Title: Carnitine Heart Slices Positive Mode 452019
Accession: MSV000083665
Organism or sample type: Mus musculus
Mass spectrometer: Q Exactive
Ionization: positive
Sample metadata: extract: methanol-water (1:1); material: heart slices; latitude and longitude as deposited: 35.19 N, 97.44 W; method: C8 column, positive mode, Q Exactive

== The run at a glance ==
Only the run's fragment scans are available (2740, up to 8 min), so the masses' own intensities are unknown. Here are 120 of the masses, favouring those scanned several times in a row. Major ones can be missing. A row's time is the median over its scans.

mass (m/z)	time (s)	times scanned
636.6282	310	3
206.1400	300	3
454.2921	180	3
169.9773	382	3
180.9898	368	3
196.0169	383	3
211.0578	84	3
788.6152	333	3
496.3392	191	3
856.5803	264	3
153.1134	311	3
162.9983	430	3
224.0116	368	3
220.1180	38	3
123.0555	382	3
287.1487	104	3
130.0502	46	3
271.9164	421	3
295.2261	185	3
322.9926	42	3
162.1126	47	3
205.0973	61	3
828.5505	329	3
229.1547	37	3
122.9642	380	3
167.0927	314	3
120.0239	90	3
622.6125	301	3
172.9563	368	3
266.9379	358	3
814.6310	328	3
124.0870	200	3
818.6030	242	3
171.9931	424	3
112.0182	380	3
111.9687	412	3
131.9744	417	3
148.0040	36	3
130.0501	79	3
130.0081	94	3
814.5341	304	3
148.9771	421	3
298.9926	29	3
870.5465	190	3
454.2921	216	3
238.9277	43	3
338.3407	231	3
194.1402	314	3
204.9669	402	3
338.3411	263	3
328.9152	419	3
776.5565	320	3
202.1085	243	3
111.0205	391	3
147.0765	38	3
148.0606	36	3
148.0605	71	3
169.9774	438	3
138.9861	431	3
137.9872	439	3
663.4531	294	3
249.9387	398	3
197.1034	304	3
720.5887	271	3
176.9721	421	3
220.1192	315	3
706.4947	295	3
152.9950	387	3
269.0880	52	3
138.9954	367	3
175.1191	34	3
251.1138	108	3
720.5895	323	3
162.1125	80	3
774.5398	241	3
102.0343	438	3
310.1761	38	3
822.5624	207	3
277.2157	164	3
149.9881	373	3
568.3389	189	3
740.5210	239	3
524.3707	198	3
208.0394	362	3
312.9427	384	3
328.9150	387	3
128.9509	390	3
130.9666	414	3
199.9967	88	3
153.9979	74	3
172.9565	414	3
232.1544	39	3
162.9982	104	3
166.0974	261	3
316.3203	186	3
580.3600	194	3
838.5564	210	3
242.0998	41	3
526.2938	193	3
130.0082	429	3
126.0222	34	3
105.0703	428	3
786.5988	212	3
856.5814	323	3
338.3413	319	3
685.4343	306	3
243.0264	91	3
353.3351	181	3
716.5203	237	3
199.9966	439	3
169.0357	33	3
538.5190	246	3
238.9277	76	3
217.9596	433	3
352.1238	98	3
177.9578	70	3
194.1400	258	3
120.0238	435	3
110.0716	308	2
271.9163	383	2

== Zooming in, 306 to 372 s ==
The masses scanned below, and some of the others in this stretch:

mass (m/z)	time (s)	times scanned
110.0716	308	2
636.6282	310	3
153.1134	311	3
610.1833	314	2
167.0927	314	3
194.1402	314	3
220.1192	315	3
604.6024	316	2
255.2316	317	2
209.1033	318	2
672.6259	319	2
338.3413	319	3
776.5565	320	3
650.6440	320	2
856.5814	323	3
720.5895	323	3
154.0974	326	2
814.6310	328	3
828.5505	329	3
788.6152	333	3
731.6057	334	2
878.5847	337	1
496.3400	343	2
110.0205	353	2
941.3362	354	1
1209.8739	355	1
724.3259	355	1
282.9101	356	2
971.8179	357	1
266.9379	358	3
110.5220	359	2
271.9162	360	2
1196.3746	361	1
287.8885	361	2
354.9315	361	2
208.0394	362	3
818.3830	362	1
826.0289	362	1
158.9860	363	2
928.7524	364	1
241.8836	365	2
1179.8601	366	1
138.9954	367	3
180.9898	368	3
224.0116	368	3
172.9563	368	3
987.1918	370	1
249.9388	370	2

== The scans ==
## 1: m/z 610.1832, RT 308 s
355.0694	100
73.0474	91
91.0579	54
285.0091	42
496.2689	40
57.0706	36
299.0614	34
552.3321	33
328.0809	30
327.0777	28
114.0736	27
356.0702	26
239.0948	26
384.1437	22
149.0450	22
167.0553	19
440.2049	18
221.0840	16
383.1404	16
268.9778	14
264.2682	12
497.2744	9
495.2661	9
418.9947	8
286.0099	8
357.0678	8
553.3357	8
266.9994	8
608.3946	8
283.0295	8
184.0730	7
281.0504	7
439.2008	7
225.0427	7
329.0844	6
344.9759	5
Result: Likely siloxane background ion. Confidence 0.95.

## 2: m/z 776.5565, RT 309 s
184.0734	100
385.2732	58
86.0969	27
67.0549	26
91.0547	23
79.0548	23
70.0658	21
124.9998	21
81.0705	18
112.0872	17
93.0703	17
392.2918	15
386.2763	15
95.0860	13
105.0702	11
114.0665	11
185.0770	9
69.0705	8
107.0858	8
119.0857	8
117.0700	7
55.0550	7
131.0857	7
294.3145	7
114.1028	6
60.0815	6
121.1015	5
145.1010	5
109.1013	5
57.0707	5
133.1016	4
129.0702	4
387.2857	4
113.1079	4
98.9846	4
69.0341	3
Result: Ion formula probably C45H79NO7P+. Confidence 0.85. Class: Glycerophospholipids.
Annotated peaks:
- 392.2918 C20H43NO4P+
- 184.0734 C5H15NO4P+
- 145.1010 C11H13+
- 133.1016 C10H13+
- 131.0857 C10H11+
- 124.9998 C2H6O4P+
- 121.1015 C9H13+
- 119.0857 C9H11+
- 117.0700 C9H9+
- 109.1013 C8H13+
- 107.0858 C8H11+
- 105.0702 C8H9+
- 95.0860 C7H11+
- 93.0703 C7H9+
- 91.0547 C7H7+
- 86.0969 C5H12N+
- 81.0705 C6H9+
- 79.0548 C6H7+
- 70.0658 C4H8N+
- 69.0705 C5H9+
- 67.0549 C5H7+
- 60.0815 C3H10N+
- 57.0707 C4H9+
- 55.0550 C4H7+

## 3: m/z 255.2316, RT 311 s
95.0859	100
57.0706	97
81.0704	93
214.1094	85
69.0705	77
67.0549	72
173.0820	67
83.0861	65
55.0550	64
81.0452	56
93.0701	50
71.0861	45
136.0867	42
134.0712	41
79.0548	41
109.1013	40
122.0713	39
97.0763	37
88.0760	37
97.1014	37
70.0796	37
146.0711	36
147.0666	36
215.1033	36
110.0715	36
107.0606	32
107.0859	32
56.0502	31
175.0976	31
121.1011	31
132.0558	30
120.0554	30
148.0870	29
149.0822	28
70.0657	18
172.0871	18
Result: Low-mass fragments fit 109.1013 C8H13+, 97.1014 C7H13+, 95.0859 C7H11+, 83.0861 C6H11+, 81.0704 C6H9+, 71.0861 C5H11+, 69.0705 C5H9+, 67.0549 C5H7+, 57.0706 C4H9+, 55.0550 C4H7+.

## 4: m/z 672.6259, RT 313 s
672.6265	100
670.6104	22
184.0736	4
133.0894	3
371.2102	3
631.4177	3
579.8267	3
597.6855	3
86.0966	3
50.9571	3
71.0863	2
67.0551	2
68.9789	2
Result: Composition C42H83NNaO3+; not identified further. This ion alone may not settle the call.

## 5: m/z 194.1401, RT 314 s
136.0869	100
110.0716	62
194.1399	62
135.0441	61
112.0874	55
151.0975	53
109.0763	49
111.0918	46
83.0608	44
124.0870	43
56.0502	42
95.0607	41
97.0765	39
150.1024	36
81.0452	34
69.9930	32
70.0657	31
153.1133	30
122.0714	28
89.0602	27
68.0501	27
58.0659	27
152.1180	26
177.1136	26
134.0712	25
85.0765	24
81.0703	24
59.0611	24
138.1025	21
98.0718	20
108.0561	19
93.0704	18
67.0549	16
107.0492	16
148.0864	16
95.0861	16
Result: Ion formula probably C9H16N5+. Confidence 0.57.
Annotated peaks:
- 194.1399 precursor
- 153.1133 C7H13N4+ (C2H3N lost)
- 152.1180 C8H14N3+ (CH2N2 lost)
- 151.0975 C7H11N4+ (C2H5N lost)
- 150.1024 C8H12N3+ (CH4N2 lost)
- 148.0864 C8H10N3+ (CH6N2 lost)
- 138.1025 C7H12N3+ (C2H4N2 lost)
- 136.0869 C7H10N3+ (C2H6N2 lost)
- 134.0712 C7H8N3+ (C2H8N2 lost)
- 124.0870 C6H10N3+ (C3H6N2 lost)
- 122.0714 C6H8N3+ (C3H8N2 lost)
- 112.0874 C5H10N3+ (C4H6N2 lost)
- 111.0918 C6H11N2+ (C3H5N3 lost)
- 110.0716 C5H8N3+ (C4H8N2 lost)
- 109.0763 C6H9N2+ (C3H7N3 lost)
- 108.0561 C5H6N3+ (C4H10N2 lost)
- 98.0718 C4H8N3+ (C5H8N2 lost)
- 97.0765 C5H9N2+ (C4H7N3 lost)
- 95.0607 C5H7N2+ (C4H9N3 lost)
- 85.0765 C4H9N2+
- 83.0608 C4H7N2+
- 81.0703 C6H9+
- 81.0452 C4H5N2+
- 70.0657 C4H8N+
- 68.0501 C4H6N+
- 67.0549 C5H7+
- 59.0611 C2H7N2+
- 58.0659 C3H8N+
- 56.0502 C3H6N+

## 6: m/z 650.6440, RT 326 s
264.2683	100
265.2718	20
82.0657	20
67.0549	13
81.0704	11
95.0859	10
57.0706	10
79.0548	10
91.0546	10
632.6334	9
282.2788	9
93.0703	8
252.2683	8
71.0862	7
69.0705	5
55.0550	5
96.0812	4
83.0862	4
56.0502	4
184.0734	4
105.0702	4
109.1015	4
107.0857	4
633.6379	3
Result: Cer 18:1;O2/24:0, C42H83NO3, [M+H]+; ceramide by its class-specific fragments.
Annotated peaks:
- 632.6334 C42H82NO2+ (H2O lost)
- 282.2788 C18H36NO+
- 264.2683 C18H34N+
- 252.2683 C17H34N+
- 96.0812 C6H10N+
- 95.0859 C7H11+
- 93.0703 C7H9+
- 91.0546 C7H7+
- 83.0862 C6H11+
- 82.0657 C5H8N+
- 81.0704 C6H9+
- 79.0548 C6H7+
- 71.0862 C5H11+
- 69.0705 C5H9+
- 67.0549 C5H7+
- 57.0706 C4H9+
- 56.0502 C3H6N+
- 55.0550 C4H7+

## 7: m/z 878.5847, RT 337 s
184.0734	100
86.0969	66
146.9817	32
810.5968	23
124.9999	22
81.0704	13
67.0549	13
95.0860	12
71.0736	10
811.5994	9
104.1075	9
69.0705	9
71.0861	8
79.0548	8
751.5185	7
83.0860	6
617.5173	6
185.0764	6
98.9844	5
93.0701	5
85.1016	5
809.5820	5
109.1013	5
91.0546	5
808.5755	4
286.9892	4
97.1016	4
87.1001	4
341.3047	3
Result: Ion formula probably C47H86NNaO10P+. This ion alone may not settle the call. Confidence 0.61.
Annotated peaks:
- 146.9817 C2H5NaO4P+
- 109.1013 C8H13+
- 104.1075 C5H14NO+
- 95.0860 C7H11+
- 93.0701 C7H9+
- 91.0546 C7H7+
- 86.0969 C5H12N+
- 85.1016 C6H13+
- 83.0860 C6H11+
- 81.0704 C6H9+
- 79.0548 C6H7+
- 71.0861 C5H11+
- 69.0705 C5H9+
- 67.0549 C5H7+

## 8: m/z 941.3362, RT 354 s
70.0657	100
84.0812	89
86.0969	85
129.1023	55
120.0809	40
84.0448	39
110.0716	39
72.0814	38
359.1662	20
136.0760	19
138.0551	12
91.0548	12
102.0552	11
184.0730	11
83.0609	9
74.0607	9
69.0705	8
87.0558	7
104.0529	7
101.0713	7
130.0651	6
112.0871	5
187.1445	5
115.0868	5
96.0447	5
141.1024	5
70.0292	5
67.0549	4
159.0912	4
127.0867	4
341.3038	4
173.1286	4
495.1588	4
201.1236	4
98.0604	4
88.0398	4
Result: Low-mass fragments fit 130.0651 C9H8N+, 120.0809 C8H10N+, 110.0716 C5H8N3+, 102.0552 C4H8NO2+, 101.0713 C4H9N2O+, 91.0548 C7H7+, 87.0558 C3H7N2O+, 86.0969 C5H12N+, 84.0812 C5H10N+, 84.0448 C4H6NO+, 83.0609 C4H7N2+, 74.0607 C3H8NO+, 72.0814 C4H10N+, 70.0657 C4H8N+, 69.0705 C5H9+. Commonly read as 120.0809 (phenylalanine immonium), 110.0716 (histidine immonium), 84.0812 (lysine or pipecolate immonium), though other structures fit.

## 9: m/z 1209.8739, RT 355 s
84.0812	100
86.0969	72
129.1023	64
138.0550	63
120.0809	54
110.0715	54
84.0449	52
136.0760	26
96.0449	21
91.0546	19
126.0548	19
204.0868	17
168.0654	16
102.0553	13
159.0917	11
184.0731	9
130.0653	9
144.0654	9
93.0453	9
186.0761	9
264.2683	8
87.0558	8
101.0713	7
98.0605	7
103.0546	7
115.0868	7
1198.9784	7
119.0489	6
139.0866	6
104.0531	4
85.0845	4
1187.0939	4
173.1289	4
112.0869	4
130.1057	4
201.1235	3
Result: Low-mass fragments fit 159.0917 C10H11N2+, 144.0654 C6H10NO3+, 130.0653 C9H8N+, 120.0809 C8H10N+, 115.0868 C5H11N2O+, 110.0715 C5H8N3+, 103.0546 C8H7+, 102.0553 C4H8NO2+, 101.0713 C4H9N2O+, 98.0605 C5H8NO+, 96.0449 C5H6NO+, 93.0453 C5H5N2+, 91.0546 C7H7+, 87.0558 C3H7N2O+, 86.0969 C5H12N+, 84.0812 C5H10N+, 84.0449 C4H6NO+. Commonly read as 120.0809 (phenylalanine immonium), 110.0715 (histidine immonium), 91.0546 (benzyl or tropylium), though other structures fit.

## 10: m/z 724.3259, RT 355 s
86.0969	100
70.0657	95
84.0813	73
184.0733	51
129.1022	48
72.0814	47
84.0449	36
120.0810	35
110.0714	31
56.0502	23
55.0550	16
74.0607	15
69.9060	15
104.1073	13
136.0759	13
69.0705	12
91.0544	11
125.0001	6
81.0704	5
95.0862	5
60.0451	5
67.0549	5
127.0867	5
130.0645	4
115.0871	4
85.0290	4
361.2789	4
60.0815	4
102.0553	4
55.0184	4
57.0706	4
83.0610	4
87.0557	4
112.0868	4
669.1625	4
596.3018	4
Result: Low-mass fragments fit 120.0810 C8H10N+, 110.0714 C5H8N3+, 104.1073 C5H14NO+, 95.0862 C7H11+, 91.0544 C7H7+, 86.0969 C5H12N+, 84.0813 C5H10N+, 84.0449 C4H6NO+, 81.0704 C6H9+, 74.0607 C3H8NO+, 72.0814 C4H10N+, 70.0657 C4H8N+, 69.0705 C5H9+, 56.0502 C3H6N+, 55.0550 C4H7+. Commonly read as 120.0810 (phenylalanine immonium), 110.0714 (histidine immonium), 84.0813 (lysine or pipecolate immonium), though other structures fit.

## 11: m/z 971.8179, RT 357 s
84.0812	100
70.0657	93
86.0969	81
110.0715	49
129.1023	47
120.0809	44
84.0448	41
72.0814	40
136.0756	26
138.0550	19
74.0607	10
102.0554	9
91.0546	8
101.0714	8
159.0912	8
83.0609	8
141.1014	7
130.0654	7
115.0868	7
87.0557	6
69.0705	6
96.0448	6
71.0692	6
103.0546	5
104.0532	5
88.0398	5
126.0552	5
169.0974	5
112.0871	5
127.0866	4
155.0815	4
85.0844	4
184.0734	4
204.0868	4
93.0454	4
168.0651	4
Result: Low-mass fragments fit 130.0654 C9H8N+, 120.0809 C8H10N+, 115.0868 C5H11N2O+, 110.0715 C5H8N3+, 103.0546 C8H7+, 102.0554 C4H8NO2+, 101.0714 C4H9N2O+, 96.0448 C5H6NO+, 91.0546 C7H7+, 87.0557 C3H7N2O+, 86.0969 C5H12N+, 84.0812 C5H10N+, 84.0448 C4H6NO+, 83.0609 C4H7N2+, 74.0607 C3H8NO+, 72.0814 C4H10N+, 70.0657 C4H8N+, 69.0705 C5H9+. Commonly read as 120.0809 (phenylalanine immonium), 110.0715 (histidine immonium), 84.0812 (lysine or pipecolate immonium), though other structures fit.

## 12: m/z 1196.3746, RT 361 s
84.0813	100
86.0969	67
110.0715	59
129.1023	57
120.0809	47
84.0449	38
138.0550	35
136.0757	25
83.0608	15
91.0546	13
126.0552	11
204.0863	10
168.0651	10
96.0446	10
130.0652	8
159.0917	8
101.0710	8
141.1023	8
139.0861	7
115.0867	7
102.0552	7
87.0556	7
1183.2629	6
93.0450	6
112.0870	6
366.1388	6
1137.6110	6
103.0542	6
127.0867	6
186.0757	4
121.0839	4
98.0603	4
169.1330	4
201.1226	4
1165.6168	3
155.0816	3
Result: Low-mass fragments fit 159.0917 C10H11N2+, 130.0652 C9H8N+, 120.0809 C8H10N+, 115.0867 C5H11N2O+, 112.0870 C5H10N3+, 110.0715 C5H8N3+, 103.0542 C8H7+, 102.0552 C4H8NO2+, 101.0710 C4H9N2O+, 93.0450 C5H5N2+, 91.0546 C7H7+, 87.0556 C3H7N2O+, 86.0969 C5H12N+, 84.0813 C5H10N+, 84.0449 C4H6NO+, 83.0608 C4H7N2+. Commonly read as 120.0809 (phenylalanine immonium), 110.0715 (histidine immonium), 86.0969 (leucine or isoleucine immonium), though other structures fit.

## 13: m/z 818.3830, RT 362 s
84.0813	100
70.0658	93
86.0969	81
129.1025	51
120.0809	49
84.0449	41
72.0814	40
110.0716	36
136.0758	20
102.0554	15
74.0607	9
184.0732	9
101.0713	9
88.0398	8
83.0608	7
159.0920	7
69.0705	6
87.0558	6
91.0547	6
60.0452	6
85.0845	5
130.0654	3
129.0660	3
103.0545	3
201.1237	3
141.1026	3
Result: Low-mass fragments fit 159.0920 C10H11N2+, 120.0809 C8H10N+, 110.0716 C5H8N3+, 102.0554 C4H8NO2+, 101.0713 C4H9N2O+, 91.0547 C7H7+, 88.0398 C3H6NO2+, 87.0558 C3H7N2O+, 86.0969 C5H12N+, 84.0813 C5H10N+, 84.0449 C4H6NO+, 83.0608 C4H7N2+, 74.0607 C3H8NO+, 72.0814 C4H10N+, 70.0658 C4H8N+, 69.0705 C5H9+, 60.0452 C2H6NO+. Commonly read as 120.0809 (phenylalanine immonium), 110.0716 (histidine immonium), 84.0813 (lysine or pipecolate immonium), though other structures fit.

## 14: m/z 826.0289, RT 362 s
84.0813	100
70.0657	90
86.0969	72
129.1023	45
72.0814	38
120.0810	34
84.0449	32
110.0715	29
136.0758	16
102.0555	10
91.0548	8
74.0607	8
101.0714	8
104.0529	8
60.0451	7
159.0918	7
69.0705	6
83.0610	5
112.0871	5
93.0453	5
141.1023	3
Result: Low-mass fragments fit 159.0918 C10H11N2+, 120.0810 C8H10N+, 112.0871 C5H10N3+, 110.0715 C5H8N3+, 102.0555 C4H8NO2+, 101.0714 C4H9N2O+, 91.0548 C7H7+, 86.0969 C5H12N+, 84.0813 C5H10N+, 84.0449 C4H6NO+, 83.0610 C4H7N2+, 74.0607 C3H8NO+, 72.0814 C4H10N+, 70.0657 C4H8N+, 69.0705 C5H9+, 60.0451 C2H6NO+. Commonly read as 120.0810 (phenylalanine immonium), 110.0715 (histidine immonium), 84.0813 (lysine or pipecolate immonium), though other structures fit.

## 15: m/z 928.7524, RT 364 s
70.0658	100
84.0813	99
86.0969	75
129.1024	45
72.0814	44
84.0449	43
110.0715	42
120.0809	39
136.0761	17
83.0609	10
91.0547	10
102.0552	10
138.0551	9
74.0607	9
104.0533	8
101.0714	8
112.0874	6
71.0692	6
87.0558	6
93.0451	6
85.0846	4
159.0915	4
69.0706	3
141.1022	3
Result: Low-mass fragments fit 120.0809 C8H10N+, 110.0715 C5H8N3+, 102.0552 C4H8NO2+, 101.0714 C4H9N2O+, 93.0451 C5H5N2+, 91.0547 C7H7+, 87.0558 C3H7N2O+, 86.0969 C5H12N+, 84.0813 C5H10N+, 84.0449 C4H6NO+, 83.0609 C4H7N2+, 74.0607 C3H8NO+, 72.0814 C4H10N+, 70.0658 C4H8N+. Commonly read as 120.0809 (phenylalanine immonium), 110.0715 (histidine immonium), 86.0969 (leucine or isoleucine immonium), though other structures fit.

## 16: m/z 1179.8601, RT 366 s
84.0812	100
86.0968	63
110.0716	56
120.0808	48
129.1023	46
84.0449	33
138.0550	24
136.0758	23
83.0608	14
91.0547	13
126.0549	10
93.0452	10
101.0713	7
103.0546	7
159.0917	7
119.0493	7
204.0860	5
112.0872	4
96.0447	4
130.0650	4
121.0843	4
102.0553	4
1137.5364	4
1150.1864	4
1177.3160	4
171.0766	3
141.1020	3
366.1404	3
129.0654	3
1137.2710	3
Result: Low-mass fragments fit 159.0917 C10H11N2+, 120.0808 C8H10N+, 110.0716 C5H8N3+, 103.0546 C8H7+, 101.0713 C4H9N2O+, 93.0452 C5H5N2+, 91.0547 C7H7+, 86.0968 C5H12N+, 84.0812 C5H10N+, 84.0449 C4H6NO+, 83.0608 C4H7N2+. Commonly read as 120.0808 (phenylalanine immonium), 110.0716 (histidine immonium), 86.0968 (leucine or isoleucine immonium), though other structures fit.

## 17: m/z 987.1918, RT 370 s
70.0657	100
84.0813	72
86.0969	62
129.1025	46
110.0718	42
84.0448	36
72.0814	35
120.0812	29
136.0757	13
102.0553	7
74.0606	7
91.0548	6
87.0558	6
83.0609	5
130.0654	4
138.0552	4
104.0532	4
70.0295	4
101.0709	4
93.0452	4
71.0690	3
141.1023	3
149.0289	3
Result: Low-mass fragments fit 120.0812 C8H10N+, 102.0553 C4H8NO2+, 91.0548 C7H7+, 87.0558 C3H7N2O+, 86.0969 C5H12N+, 84.0813 C5H10N+, 84.0448 C4H6NO+, 74.0606 C3H8NO+, 72.0814 C4H10N+, 70.0657 C4H8N+. Commonly read as 120.0812 (phenylalanine immonium), 86.0969 (leucine or isoleucine immonium), 84.0813 (lysine or pipecolate immonium), though other structures fit.

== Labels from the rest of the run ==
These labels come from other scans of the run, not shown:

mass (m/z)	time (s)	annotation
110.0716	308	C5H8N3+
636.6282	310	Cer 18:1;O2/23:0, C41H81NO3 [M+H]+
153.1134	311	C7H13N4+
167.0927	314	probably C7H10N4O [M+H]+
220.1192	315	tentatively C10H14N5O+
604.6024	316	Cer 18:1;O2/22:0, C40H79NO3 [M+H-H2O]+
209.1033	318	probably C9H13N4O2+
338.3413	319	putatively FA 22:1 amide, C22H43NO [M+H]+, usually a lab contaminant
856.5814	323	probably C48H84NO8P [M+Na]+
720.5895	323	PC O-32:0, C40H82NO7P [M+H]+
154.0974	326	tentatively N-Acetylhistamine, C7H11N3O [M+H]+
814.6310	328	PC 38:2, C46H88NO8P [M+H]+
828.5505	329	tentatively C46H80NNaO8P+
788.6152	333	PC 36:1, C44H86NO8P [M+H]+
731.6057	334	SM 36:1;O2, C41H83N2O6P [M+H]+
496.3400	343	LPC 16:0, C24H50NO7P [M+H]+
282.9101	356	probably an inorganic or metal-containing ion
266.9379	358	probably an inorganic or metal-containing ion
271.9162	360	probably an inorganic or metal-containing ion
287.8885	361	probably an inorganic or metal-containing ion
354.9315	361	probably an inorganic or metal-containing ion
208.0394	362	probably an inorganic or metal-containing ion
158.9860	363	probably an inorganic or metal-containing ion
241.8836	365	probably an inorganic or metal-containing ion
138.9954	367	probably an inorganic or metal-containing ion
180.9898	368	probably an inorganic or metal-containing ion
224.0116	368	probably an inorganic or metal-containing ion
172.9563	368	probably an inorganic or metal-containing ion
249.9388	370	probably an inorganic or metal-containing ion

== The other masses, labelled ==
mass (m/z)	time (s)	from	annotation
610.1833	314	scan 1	probably a siloxane background ion
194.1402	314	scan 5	tentatively C9H16N5+
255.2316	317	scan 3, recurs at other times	unassigned (perhaps background, or a peak's tail)
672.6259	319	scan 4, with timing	probably [M+Na]+ of the molecule that gives 650.6440 (Cer 18:1;O2/24:0)
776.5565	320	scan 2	tentatively C45H79NO7P+
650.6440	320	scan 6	Cer 18:1;O2/24:0, C42H83NO3 [M+H]+
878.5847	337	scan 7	tentatively C47H86NNaO10P+
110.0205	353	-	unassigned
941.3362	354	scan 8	unassigned
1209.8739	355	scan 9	unassigned
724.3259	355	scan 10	unassigned
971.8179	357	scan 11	unassigned
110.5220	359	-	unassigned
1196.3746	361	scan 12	unassigned
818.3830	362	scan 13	unassigned
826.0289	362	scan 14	unassigned
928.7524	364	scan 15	unassigned
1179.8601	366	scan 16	unassigned
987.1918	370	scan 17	unassigned

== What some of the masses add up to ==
- At 320 s, 2 masses probably come from one molecule, Cer 18:1;O2/24:0 (C42H83NO3): 650.6440 [M+H]+ and 672.6259 [M+Na]+.